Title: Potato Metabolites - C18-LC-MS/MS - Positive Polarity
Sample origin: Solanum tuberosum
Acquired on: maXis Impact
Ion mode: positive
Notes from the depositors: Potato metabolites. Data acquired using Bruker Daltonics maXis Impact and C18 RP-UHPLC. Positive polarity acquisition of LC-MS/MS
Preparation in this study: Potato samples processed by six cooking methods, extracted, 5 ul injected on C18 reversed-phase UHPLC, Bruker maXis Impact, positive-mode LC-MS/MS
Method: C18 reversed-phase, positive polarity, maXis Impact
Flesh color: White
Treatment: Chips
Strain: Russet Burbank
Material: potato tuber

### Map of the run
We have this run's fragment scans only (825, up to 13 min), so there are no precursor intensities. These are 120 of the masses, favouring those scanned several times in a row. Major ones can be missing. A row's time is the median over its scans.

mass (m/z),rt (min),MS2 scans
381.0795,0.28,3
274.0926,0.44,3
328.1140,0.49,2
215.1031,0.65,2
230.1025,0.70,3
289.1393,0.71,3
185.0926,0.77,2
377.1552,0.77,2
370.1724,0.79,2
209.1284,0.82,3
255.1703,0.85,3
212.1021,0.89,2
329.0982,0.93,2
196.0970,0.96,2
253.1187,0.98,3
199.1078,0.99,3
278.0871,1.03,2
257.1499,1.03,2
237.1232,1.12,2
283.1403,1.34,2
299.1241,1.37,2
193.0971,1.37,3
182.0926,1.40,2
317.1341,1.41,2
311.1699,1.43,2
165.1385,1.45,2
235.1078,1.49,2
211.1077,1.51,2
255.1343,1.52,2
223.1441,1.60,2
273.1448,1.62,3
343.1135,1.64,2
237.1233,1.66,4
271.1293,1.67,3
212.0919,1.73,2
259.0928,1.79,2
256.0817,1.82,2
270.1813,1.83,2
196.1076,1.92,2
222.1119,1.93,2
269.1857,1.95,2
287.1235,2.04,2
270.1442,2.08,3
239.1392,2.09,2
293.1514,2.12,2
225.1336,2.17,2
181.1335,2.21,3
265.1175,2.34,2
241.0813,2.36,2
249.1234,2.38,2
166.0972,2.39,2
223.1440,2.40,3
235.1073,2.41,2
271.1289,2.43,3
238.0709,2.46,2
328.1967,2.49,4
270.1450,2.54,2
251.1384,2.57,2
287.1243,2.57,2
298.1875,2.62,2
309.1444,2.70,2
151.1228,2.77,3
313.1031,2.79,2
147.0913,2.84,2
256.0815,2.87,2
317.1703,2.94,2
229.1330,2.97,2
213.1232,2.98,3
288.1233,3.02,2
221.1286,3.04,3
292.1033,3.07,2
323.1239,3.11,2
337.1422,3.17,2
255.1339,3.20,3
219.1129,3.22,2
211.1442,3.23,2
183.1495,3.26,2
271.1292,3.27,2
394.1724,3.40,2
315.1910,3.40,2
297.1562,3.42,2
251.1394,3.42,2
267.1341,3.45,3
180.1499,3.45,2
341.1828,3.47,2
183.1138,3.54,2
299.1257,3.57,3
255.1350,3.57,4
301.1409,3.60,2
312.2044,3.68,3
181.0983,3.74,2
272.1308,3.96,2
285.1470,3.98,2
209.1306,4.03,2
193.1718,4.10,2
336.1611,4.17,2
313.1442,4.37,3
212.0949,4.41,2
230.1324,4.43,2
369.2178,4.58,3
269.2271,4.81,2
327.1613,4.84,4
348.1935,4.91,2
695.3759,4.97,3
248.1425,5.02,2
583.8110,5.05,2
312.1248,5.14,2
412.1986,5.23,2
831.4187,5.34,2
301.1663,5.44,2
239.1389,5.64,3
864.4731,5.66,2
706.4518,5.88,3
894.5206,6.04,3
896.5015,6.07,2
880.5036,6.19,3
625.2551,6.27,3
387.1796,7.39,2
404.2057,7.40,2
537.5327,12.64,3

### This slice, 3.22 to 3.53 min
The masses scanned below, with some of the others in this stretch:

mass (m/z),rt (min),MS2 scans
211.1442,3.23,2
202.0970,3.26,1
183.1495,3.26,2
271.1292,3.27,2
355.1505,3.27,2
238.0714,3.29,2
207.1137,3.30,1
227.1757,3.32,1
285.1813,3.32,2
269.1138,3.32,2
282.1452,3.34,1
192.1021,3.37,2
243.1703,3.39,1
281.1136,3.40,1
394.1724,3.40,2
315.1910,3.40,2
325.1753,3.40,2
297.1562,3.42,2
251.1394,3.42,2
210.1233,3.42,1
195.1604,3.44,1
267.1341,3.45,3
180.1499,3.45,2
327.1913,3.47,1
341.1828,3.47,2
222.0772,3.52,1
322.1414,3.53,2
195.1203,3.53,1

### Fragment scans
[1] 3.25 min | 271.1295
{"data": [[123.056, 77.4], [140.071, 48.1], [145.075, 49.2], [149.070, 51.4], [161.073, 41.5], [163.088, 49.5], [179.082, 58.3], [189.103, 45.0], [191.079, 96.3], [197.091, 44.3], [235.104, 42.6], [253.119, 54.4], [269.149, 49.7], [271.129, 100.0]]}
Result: Ion C12H19N2O5+, likely [M+H]+ of C12H18N2O5; structure open. Confidence 0.72.
Peak assignments: m/z 271.129 precursor; m/z 253.119 C12H17N2O4+ loss of H2O; m/z 197.091 C9H13N2O3+ loss of C3H6O2; m/z 189.103 C11H13N2O+; m/z 179.082 C9H11N2O2+ loss of C3H8O3; m/z 149.070 C8H9N2O+; m/z 145.075 C9H9N2+; m/z 140.071 C7H10NO2+; m/z 123.056 C6H7N2O+
Structure candidates for C12H18N2O5 [M+H]+, most likely first: 6-(phenylhydrazinylidene)hexane-1,2,3,4,5-pentol, OCC(O)C(O)C(O)C(O)C=NNc1ccccc1 13%; other 87%

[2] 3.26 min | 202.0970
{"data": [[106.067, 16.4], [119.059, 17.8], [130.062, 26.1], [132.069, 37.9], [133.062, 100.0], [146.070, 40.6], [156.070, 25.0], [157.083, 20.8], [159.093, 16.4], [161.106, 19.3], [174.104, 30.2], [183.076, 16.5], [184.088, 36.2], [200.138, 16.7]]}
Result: Ion formula probably C11H12N3O+.

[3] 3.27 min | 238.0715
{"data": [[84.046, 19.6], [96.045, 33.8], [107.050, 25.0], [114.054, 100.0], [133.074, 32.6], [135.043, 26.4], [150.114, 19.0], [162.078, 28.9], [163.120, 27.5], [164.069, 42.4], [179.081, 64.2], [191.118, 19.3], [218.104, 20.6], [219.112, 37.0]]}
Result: Ion formula probably C11H12NO5+. Much of the strong signal is not assigned to this ion.

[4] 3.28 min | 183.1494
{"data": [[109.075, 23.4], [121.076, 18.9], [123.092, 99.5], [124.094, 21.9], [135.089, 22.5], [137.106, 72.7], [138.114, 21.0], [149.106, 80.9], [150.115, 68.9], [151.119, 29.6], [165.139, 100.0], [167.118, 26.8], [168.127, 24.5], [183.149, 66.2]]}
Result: Ion C10H19N2O+, likely [M+H]+ of C10H18N2O; structure open. Confidence 0.95. Likely class: Azoles.
Peak assignments: m/z 183.149 precursor; m/z 167.118 C9H15N2O+ loss of CH4; m/z 165.139 C10H17N2+ loss of H2O; m/z 150.115 C9H14N2+•; m/z 149.106 C9H13N2+; m/z 137.106 C8H13N2+ loss of C2H6O; m/z 123.092 C7H11N2+ loss of C3H8O; m/z 121.076 C7H9N2+; m/z 109.075 C6H9N2+ loss of C4H10O

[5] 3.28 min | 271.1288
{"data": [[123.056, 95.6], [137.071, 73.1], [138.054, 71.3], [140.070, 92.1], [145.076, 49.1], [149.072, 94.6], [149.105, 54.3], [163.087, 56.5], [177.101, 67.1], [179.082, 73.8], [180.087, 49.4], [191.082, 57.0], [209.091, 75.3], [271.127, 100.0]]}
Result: Ion C12H19N2O5+, likely [M+H]+ of C12H18N2O5; structure open. Confidence 0.80.
Peak assignments: m/z 271.127 precursor; m/z 209.091 C10H13N2O3+ loss of C2H6O2; m/z 191.082 C10H11N2O2+; m/z 180.087 C6H14NO5+ loss of C6H5N; m/z 179.082 C9H11N2O2+ loss of C3H8O3; m/z 177.101 C10H13N2O+ loss of C2H6O4; m/z 163.087 C9H11N2O+; m/z 149.072 C8H9N2O+; m/z 145.076 C9H9N2+; m/z 140.070 C7H10NO2+; m/z 138.054 C7H8NO2+; m/z 137.071 C7H9N2O+; m/z 123.056 C6H7N2O+
Structure candidates for C12H18N2O5 [M+H]+, most likely first: 6-(phenylhydrazinylidene)hexane-1,2,3,4,5-pentol, OCC(O)C(O)C(O)C(O)C=NNc1ccccc1 15%; other 85%

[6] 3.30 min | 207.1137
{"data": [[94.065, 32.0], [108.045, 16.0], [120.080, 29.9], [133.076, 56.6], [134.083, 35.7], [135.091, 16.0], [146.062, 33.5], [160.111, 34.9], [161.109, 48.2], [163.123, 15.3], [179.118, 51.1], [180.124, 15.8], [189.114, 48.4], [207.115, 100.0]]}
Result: Mass differences fit CO to 179.118, CO2 to 163.123, CH2O2 to 161.109. Small ions: 108.045 C6H6NO+, 94.065 C6H8N+.

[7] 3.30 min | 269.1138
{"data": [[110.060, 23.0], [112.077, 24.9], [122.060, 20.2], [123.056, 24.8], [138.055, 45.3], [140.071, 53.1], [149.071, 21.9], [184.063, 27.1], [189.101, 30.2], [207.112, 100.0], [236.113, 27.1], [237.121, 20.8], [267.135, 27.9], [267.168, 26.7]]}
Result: Ion C12H17N2O5+, likely [M+H]+ of C12H16N2O5; structure open. Confidence 0.81.
Peak assignments: m/z 207.112 C11H15N2O2+ loss of CH2O3; m/z 189.101 C11H13N2O+ loss of CH4O4; m/z 184.063 C11H8N2O+•; m/z 149.071 C8H9N2O+; m/z 140.071 C7H10NO2+; m/z 138.055 C7H8NO2+; m/z 123.056 C6H7N2O+; m/z 122.060 C7H8NO+; m/z 110.060 C6H8NO+

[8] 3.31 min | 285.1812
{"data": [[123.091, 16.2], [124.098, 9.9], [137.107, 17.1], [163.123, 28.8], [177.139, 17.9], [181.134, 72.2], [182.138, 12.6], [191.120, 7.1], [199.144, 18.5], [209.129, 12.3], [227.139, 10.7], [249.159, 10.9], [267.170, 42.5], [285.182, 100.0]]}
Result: Composition C14H25N2O4+; not identified further. Confidence 0.91.
Peak assignments: m/z 285.182 precursor; m/z 267.170 C14H23N2O3+ loss of H2O; m/z 249.159 C14H21N2O2+ loss of 2 H2O; m/z 227.139 C11H19N2O3+ loss of C3H6O; m/z 209.129 C11H17N2O2+ loss of C3H8O2; m/z 199.144 C10H19N2O2+ loss of C4H6O2; m/z 181.134 C10H17N2O+; m/z 177.139 C11H17N2+; m/z 163.123 C10H15N2+; m/z 137.107 C8H13N2+; m/z 123.091 C7H11N2+

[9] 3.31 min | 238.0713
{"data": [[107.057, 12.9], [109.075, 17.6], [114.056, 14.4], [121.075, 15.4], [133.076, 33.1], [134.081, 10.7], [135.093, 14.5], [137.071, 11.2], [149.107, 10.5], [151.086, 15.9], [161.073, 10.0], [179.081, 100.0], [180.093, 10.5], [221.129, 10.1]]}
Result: Ion formula probably C11H12NO5+. A better scan would help confirm this. Much of the strong signal is not assigned to this ion.

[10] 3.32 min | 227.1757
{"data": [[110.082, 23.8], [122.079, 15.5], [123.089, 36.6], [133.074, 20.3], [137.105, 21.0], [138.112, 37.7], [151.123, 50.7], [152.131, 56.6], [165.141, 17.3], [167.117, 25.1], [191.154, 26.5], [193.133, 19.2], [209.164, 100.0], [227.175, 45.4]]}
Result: Ion formula probably C12H23N2O2+. Much of the strong signal is not assigned to this ion.

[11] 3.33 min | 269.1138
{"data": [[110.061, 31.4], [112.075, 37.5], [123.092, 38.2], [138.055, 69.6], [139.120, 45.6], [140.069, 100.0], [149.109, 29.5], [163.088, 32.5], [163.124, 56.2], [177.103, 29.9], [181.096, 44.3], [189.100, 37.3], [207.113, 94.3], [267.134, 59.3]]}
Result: Ion C12H17N2O5+, likely [M+H]+ of C12H16N2O5; structure open. A better scan would help confirm this. Confidence 0.75.
Peak assignments: m/z 207.113 C11H15N2O2+ loss of CH2O3; m/z 181.096 C9H13N2O2+ loss of C3H4O3; m/z 177.103 C10H13N2O+ loss of C2H4O4; m/z 140.069 C7H10NO2+; m/z 138.055 C7H8NO2+; m/z 123.092 C7H11N2+; m/z 112.075 C6H10NO+; m/z 110.061 C6H8NO+

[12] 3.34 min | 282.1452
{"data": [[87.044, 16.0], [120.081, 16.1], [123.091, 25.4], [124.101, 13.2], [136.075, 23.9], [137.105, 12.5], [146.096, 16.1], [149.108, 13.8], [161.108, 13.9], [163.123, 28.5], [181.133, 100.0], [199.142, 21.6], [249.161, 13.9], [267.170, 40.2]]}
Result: Small ions: 146.096 C10H12N+, 120.081 C8H10N+, 87.044 C4H7O2+. Commonly read as 120.081 (phenylalanine immonium), though other structures fit.

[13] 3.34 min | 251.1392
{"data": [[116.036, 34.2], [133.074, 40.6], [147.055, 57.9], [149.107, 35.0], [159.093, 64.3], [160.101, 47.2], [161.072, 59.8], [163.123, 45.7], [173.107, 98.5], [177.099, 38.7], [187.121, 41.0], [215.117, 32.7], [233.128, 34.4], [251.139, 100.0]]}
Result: Ion C13H19N2O3+, likely [M+H]+ of C13H18N2O3; structure open. Confidence 0.82.
Peak assignments: m/z 251.139 precursor; m/z 233.128 C13H17N2O2+ loss of H2O; m/z 215.117 C13H15N2O+ loss of 2 H2O; m/z 173.107 C11H13N2+ loss of C2H6O3; m/z 163.123 C10H15N2+ loss of C3H4O3; m/z 149.107 C9H13N2+; m/z 147.055 C8H7N2O+; m/z 116.036 C7H4N2+•

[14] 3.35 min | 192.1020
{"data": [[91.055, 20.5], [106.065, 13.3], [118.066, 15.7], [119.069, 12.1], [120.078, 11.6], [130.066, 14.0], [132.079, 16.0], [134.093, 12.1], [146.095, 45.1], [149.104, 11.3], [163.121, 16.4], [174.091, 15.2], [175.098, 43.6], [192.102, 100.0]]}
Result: Ion formula probably C11H14NO2+. May be an in-source fragment.

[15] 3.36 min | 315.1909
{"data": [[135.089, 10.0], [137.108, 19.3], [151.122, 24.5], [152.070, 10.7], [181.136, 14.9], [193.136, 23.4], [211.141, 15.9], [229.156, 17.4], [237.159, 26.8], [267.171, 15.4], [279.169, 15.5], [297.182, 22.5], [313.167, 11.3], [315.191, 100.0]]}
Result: Mass differences fit H2O to 297.182, 2 H2O to 279.169. Small ions: 137.108 C8H13N2+.

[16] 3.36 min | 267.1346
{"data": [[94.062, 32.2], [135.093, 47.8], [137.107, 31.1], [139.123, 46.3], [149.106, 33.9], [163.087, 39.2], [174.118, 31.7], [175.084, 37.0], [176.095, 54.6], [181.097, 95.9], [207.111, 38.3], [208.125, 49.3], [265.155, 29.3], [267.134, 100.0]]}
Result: Ion formula probably C13H19N2O4+. Confidence 0.57.
Peak assignments: m/z 267.134 precursor; m/z 207.111 C11H15N2O2+ loss of C2H4O2; m/z 181.097 C9H13N2O2+ loss of C4H6O2; m/z 176.095 C10H12N2O+•; m/z 163.087 C9H11N2O+; m/z 149.106 C9H13N2+; m/z 139.123 C8H15N2+; m/z 137.107 C8H13N2+
Structure candidates for C13H18N2O4 [M+H]+, most likely first: CC(O)C1C(=O)N2C(C(=O)O)=C(C3CCNC3)CC12 10%; Cc1nc(C2COCCO2)nc(C)c1CCC(=O)O 10%; other 80%

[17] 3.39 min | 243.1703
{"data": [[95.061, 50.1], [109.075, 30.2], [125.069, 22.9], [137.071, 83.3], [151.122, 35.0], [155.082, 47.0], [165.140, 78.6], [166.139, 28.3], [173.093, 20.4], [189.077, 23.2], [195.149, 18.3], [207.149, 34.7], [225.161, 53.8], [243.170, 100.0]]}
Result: Ion formula probably C12H23N2O3+.

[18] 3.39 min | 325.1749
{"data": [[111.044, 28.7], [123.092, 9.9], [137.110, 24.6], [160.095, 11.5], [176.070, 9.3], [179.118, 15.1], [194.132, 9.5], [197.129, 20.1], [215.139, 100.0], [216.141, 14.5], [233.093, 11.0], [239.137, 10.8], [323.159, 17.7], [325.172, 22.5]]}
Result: Ion formula probably C16H25N2O5+. Confidence 0.53.
Peak assignments: m/z 325.172 precursor; m/z 239.137 C12H19N2O3+ loss of C4H6O2; m/z 215.139 C10H19N2O3+; m/z 197.129 C10H17N2O2+; m/z 179.118 C10H15N2O+; m/z 176.070 C10H10NO2+; m/z 123.092 C7H11N2+; m/z 111.044 C6H7O2+
Structure candidates for C16H24N2O5 [M+H]+, most likely first: OCc1ccc(CNC2C3COC(O3)C(N3CCCC3)C2O)o1 13%; other 87%

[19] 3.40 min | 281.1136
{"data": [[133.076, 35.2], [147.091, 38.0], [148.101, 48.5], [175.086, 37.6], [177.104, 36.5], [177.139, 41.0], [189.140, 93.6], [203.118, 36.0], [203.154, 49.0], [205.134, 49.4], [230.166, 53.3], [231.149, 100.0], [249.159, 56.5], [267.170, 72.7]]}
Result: Ion formula probably C13H17N2O5+. This ion alone may not settle the call.

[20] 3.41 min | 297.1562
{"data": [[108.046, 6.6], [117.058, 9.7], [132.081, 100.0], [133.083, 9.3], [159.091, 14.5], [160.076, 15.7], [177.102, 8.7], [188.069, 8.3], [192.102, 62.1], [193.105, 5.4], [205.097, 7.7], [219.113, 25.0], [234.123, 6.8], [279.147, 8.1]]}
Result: Ion formula probably C13H21N4O4+. Confidence 0.58.
Peak assignments: m/z 234.123 C12H16N3O2+ loss of CH5NO2; m/z 219.113 C12H15N2O2+ loss of CH6N2O2; m/z 205.097 C11H13N2O2+ loss of C2H8N2O2; m/z 192.102 C11H14NO2+; m/z 188.069 C11H10NO2+; m/z 177.102 C10H13N2O+; m/z 160.076 C10H10NO+; m/z 159.091 C10H11N2+; m/z 132.081 C9H10N+
Structure candidates for C13H20N4O4 [M+H]+, most likely first: COC(=O)C(CCCNC(=N)N)n1c(C=O)ccc1CO (in silico) 15%; other 85%

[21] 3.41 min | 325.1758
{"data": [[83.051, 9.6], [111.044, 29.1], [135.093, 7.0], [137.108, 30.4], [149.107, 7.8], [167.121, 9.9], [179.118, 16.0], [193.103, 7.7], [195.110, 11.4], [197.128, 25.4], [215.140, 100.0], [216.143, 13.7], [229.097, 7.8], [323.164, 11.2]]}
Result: Ranked ion formulas (unconfirmed): C16H25N2O5+, score 0.20. Mass differences fit C6H10O4 to 179.118. Small ions: 137.108 C8H13N2+.

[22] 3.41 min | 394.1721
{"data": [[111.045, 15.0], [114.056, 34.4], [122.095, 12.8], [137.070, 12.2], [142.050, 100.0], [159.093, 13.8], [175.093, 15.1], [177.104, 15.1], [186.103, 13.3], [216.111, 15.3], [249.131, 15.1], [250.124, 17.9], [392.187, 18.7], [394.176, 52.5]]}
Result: Small ions: 142.050 C6H8NO3+, 114.056 C5H8NO2+.

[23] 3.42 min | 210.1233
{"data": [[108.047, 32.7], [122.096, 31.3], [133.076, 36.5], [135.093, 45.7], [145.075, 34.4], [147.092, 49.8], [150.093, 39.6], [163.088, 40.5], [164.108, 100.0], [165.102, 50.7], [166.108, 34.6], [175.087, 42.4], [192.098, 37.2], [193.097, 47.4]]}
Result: Ion formula probably C10H16N3O2+.

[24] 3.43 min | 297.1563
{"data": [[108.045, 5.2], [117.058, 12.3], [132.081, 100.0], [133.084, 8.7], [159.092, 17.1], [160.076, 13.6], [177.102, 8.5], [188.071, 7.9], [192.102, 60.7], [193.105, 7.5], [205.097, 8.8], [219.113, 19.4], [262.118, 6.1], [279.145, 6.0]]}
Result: Ion formula probably C13H21N4O4+. Confidence 0.58.
Peak assignments: m/z 279.145 C13H19N4O3+ loss of H2O; m/z 262.118 C13H16N3O3+ loss of H2O + NH3; m/z 219.113 C12H15N2O2+ loss of CH6N2O2; m/z 205.097 C11H13N2O2+ loss of C2H8N2O2; m/z 192.102 C11H14NO2+; m/z 188.071 C11H10NO2+; m/z 177.102 C10H13N2O+; m/z 160.076 C10H10NO+; m/z 159.092 C10H11N2+; m/z 132.081 C9H10N+; m/z 117.058 C8H7N+•; m/z 108.045 C6H6NO+
Structure candidates for C13H20N4O4 [M+H]+, most likely first: COC(=O)C(CCCNC(=N)N)n1c(C=O)ccc1CO (in silico) 15%; other 85%

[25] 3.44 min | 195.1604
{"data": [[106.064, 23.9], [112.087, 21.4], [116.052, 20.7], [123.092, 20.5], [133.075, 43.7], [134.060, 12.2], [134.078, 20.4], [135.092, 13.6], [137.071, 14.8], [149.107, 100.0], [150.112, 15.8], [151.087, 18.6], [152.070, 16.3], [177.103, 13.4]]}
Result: Ion formula probably C10H19N4+. Much of the strong signal is not assigned to this ion.

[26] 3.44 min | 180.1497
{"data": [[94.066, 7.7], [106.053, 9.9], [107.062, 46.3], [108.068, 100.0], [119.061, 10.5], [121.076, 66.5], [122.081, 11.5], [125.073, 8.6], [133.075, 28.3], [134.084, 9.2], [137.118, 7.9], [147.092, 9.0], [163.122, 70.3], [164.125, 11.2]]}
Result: Ion C10H18N3+, likely [M+H]+ of C10H17N3; structure open. Confidence 0.85.
Peak assignments: m/z 163.122 C10H15N2+ loss of NH3; m/z 121.076 C7H9N2+ loss of C3H9N; m/z 108.068 C6H8N2+•; m/z 94.066 C6H8N+ loss of C4H10N2

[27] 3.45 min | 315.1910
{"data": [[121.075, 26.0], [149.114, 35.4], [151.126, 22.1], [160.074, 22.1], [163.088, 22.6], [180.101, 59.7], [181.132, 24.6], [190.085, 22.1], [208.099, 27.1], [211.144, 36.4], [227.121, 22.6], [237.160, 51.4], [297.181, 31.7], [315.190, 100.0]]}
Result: Ranked ion formulas (unconfirmed): C15H27N2O5+, score 0.63. If right, neutral C15H26N2O5, [M+H]+. Under C15H27N2O5+: fragments: 297.181 C15H25N2O4+, 237.160 C13H21N2O2+, 211.144 C11H19N2O2+, 181.132 C10H17N2O+, 180.101 C10H14NO2+, 121.075 C7H9N2+. Mass differences fit H2O to 297.181.

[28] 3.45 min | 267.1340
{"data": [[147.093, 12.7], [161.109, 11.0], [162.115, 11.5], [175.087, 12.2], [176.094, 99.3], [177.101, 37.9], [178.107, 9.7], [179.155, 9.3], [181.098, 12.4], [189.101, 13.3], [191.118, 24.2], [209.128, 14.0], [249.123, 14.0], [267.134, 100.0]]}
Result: Ion formula probably C13H19N2O4+. Confidence 0.59.
Peak assignments: m/z 267.134 precursor; m/z 249.123 C13H17N2O3+ loss of H2O; m/z 209.128 C11H17N2O2+ loss of C2H2O2; m/z 191.118 C11H15N2O+ loss of C2H4O3; m/z 189.101 C11H13N2O+ loss of C2H6O3; m/z 181.098 C9H13N2O2+ loss of C4H6O2; m/z 179.155 C11H19N2+ loss of C2O4; m/z 176.094 C10H12N2O+•; m/z 175.087 C10H11N2O+ loss of C3H8O3; m/z 162.115 C10H14N2+•

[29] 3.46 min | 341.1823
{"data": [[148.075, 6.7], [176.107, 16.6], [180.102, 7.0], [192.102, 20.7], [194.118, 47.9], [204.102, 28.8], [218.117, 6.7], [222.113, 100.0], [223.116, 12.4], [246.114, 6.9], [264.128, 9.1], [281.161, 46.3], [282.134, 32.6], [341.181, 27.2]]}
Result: Ranked ion formulas (unconfirmed): C15H25N4O5+, score 0.55. If right, neutral C15H24N4O5, [M+H]+. Under C15H25N4O5+: fragments: 282.134 C14H20NO5+, 281.161 C13H21N4O3+, 246.114 C14H16NO3+, 222.113 C12H16NO3+, 218.117 C13H16NO2+, 204.102 C12H14NO2+, 194.118 C11H16NO2+, 192.102 C11H14NO2+, 180.102 C10H14NO2+, 176.107 C11H14NO+, 148.075 C9H10NO+. Mass differences fit C2H4O2 to 281.161.

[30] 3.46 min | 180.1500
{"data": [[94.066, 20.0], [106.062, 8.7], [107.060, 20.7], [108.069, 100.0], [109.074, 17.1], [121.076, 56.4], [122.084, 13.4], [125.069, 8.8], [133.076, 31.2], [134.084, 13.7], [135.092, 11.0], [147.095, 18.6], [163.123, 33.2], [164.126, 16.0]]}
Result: Ion C10H18N3+, likely [M+H]+ of C10H17N3; structure open. Confidence 0.84.
Peak assignments: m/z 163.123 C10H15N2+ loss of NH3; m/z 134.084 C8H10N2+•; m/z 122.084 C7H10N2+•; m/z 121.076 C7H9N2+ loss of C3H9N; m/z 108.069 C6H8N2+•; m/z 107.060 C6H7N2+ loss of C4H11N; m/z 94.066 C6H8N+ loss of C4H10N2

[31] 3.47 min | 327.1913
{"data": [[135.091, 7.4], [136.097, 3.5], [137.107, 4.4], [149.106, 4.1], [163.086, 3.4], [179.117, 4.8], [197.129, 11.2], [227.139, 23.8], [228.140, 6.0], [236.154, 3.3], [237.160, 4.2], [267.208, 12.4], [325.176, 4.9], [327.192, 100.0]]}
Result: Ranked ion formulas (unconfirmed): C16H27N2O5+, score 0.88. If right, neutral C16H26N2O5, [M+H]+. Under C16H27N2O5+: assigned product ions: 237.160 C13H21N2O2+, 227.139 C11H19N2O3+, 197.129 C10H17N2O2+, 179.117 C10H15N2O+, 163.086 C9H11N2O+, 137.107 C8H13N2+, 136.097 C5H14NO3+.

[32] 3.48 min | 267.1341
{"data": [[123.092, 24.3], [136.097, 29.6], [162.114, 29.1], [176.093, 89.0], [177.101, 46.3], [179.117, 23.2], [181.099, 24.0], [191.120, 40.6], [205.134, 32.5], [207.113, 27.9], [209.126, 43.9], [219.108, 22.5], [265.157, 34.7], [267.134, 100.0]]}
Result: Ion formula probably C13H19N2O4+. This ion alone may not settle the call. Confidence 0.65.
Peak assignments: m/z 267.134 precursor; m/z 207.113 C11H15N2O2+ loss of C2H4O2; m/z 205.134 C12H17N2O+ loss of CH2O3; m/z 179.117 C10H15N2O+ loss of C3H4O3; m/z 177.101 C10H13N2O+ loss of C3H6O3; m/z 176.093 C10H12N2O+•; m/z 162.114 C10H14N2+•; m/z 136.097 C5H14NO3+; m/z 123.092 C7H11N2+

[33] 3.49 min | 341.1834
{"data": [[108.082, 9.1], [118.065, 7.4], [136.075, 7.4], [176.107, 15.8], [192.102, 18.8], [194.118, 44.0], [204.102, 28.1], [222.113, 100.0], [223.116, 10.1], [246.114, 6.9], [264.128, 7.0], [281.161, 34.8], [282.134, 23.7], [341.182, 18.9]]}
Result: Ranked ion formulas (unconfirmed): C15H25N4O5+, score 0.30. Mass differences fit C2H4O2 to 281.161. Small ions: 118.065 C8H8N+, 108.082 C7H10N+.

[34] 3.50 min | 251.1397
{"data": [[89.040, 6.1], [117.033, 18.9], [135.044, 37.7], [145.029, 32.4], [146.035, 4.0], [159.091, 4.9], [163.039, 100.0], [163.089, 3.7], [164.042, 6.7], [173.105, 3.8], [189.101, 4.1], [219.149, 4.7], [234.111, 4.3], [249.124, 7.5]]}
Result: [M+H]+ of C13H18N2O3; best candidate, uncertain: Caffeoyl putrescin, NCCCCNC(=O)C=Cc1ccc(O)c(O)c1. Confidence 0.61.
Peak assignments: m/z 234.111 C13H16NO3+ loss of NH3; m/z 189.101 C11H13N2O+ loss of C2H6O2; m/z 163.039 C9H7O3+ loss of C4H12N2; m/z 159.091 C10H11N2+ loss of C3H8O3; m/z 135.044 C8H7O2+; m/z 117.033 C8H5O+
Structure candidates for C13H18N2O3 [M+H]+, most likely first: Caffeoyl putrescin, NCCCCNC(=O)C=Cc1ccc(O)c(O)c1 61%; other 39%

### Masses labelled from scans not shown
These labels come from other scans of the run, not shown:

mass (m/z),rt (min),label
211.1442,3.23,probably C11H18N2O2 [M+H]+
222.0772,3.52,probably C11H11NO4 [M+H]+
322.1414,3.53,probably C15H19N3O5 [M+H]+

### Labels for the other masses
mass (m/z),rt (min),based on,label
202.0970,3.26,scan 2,tentatively C11H12N3O+
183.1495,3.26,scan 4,probably C10H18N2O [M+H]+
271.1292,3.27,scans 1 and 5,probably C12H18N2O5 [M+H]+
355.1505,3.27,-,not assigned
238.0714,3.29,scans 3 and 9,tentatively C11H12NO5+ (the spectrum may be mixed)
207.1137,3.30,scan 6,not assigned
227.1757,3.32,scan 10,tentatively C12H23N2O2+ (the spectrum may be mixed)
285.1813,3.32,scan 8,C14H25N2O4+
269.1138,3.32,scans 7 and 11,probably C12H16N2O5 [M+H]+
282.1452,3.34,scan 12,not assigned
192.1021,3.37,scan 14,tentatively C11H14NO2+
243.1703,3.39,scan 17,tentatively C12H23N2O3+
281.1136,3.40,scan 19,tentatively C13H17N2O5+
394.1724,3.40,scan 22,not assigned
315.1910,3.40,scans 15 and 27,not assigned
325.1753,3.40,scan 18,tentatively C16H25N2O5+
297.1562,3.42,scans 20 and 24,tentatively C13H21N4O4+
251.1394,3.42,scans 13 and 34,"tentatively Caffeoyl putrescin, C13H18N2O3 [M+H]+"
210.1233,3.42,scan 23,tentatively C10H16N3O2+
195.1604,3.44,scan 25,tentatively C10H19N4+ (the spectrum may be mixed)
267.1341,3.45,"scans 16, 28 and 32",tentatively C13H19N2O4+
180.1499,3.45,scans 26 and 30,probably C10H17N3 [M+H]+
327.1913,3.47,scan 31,not assigned
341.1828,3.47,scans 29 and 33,not assigned
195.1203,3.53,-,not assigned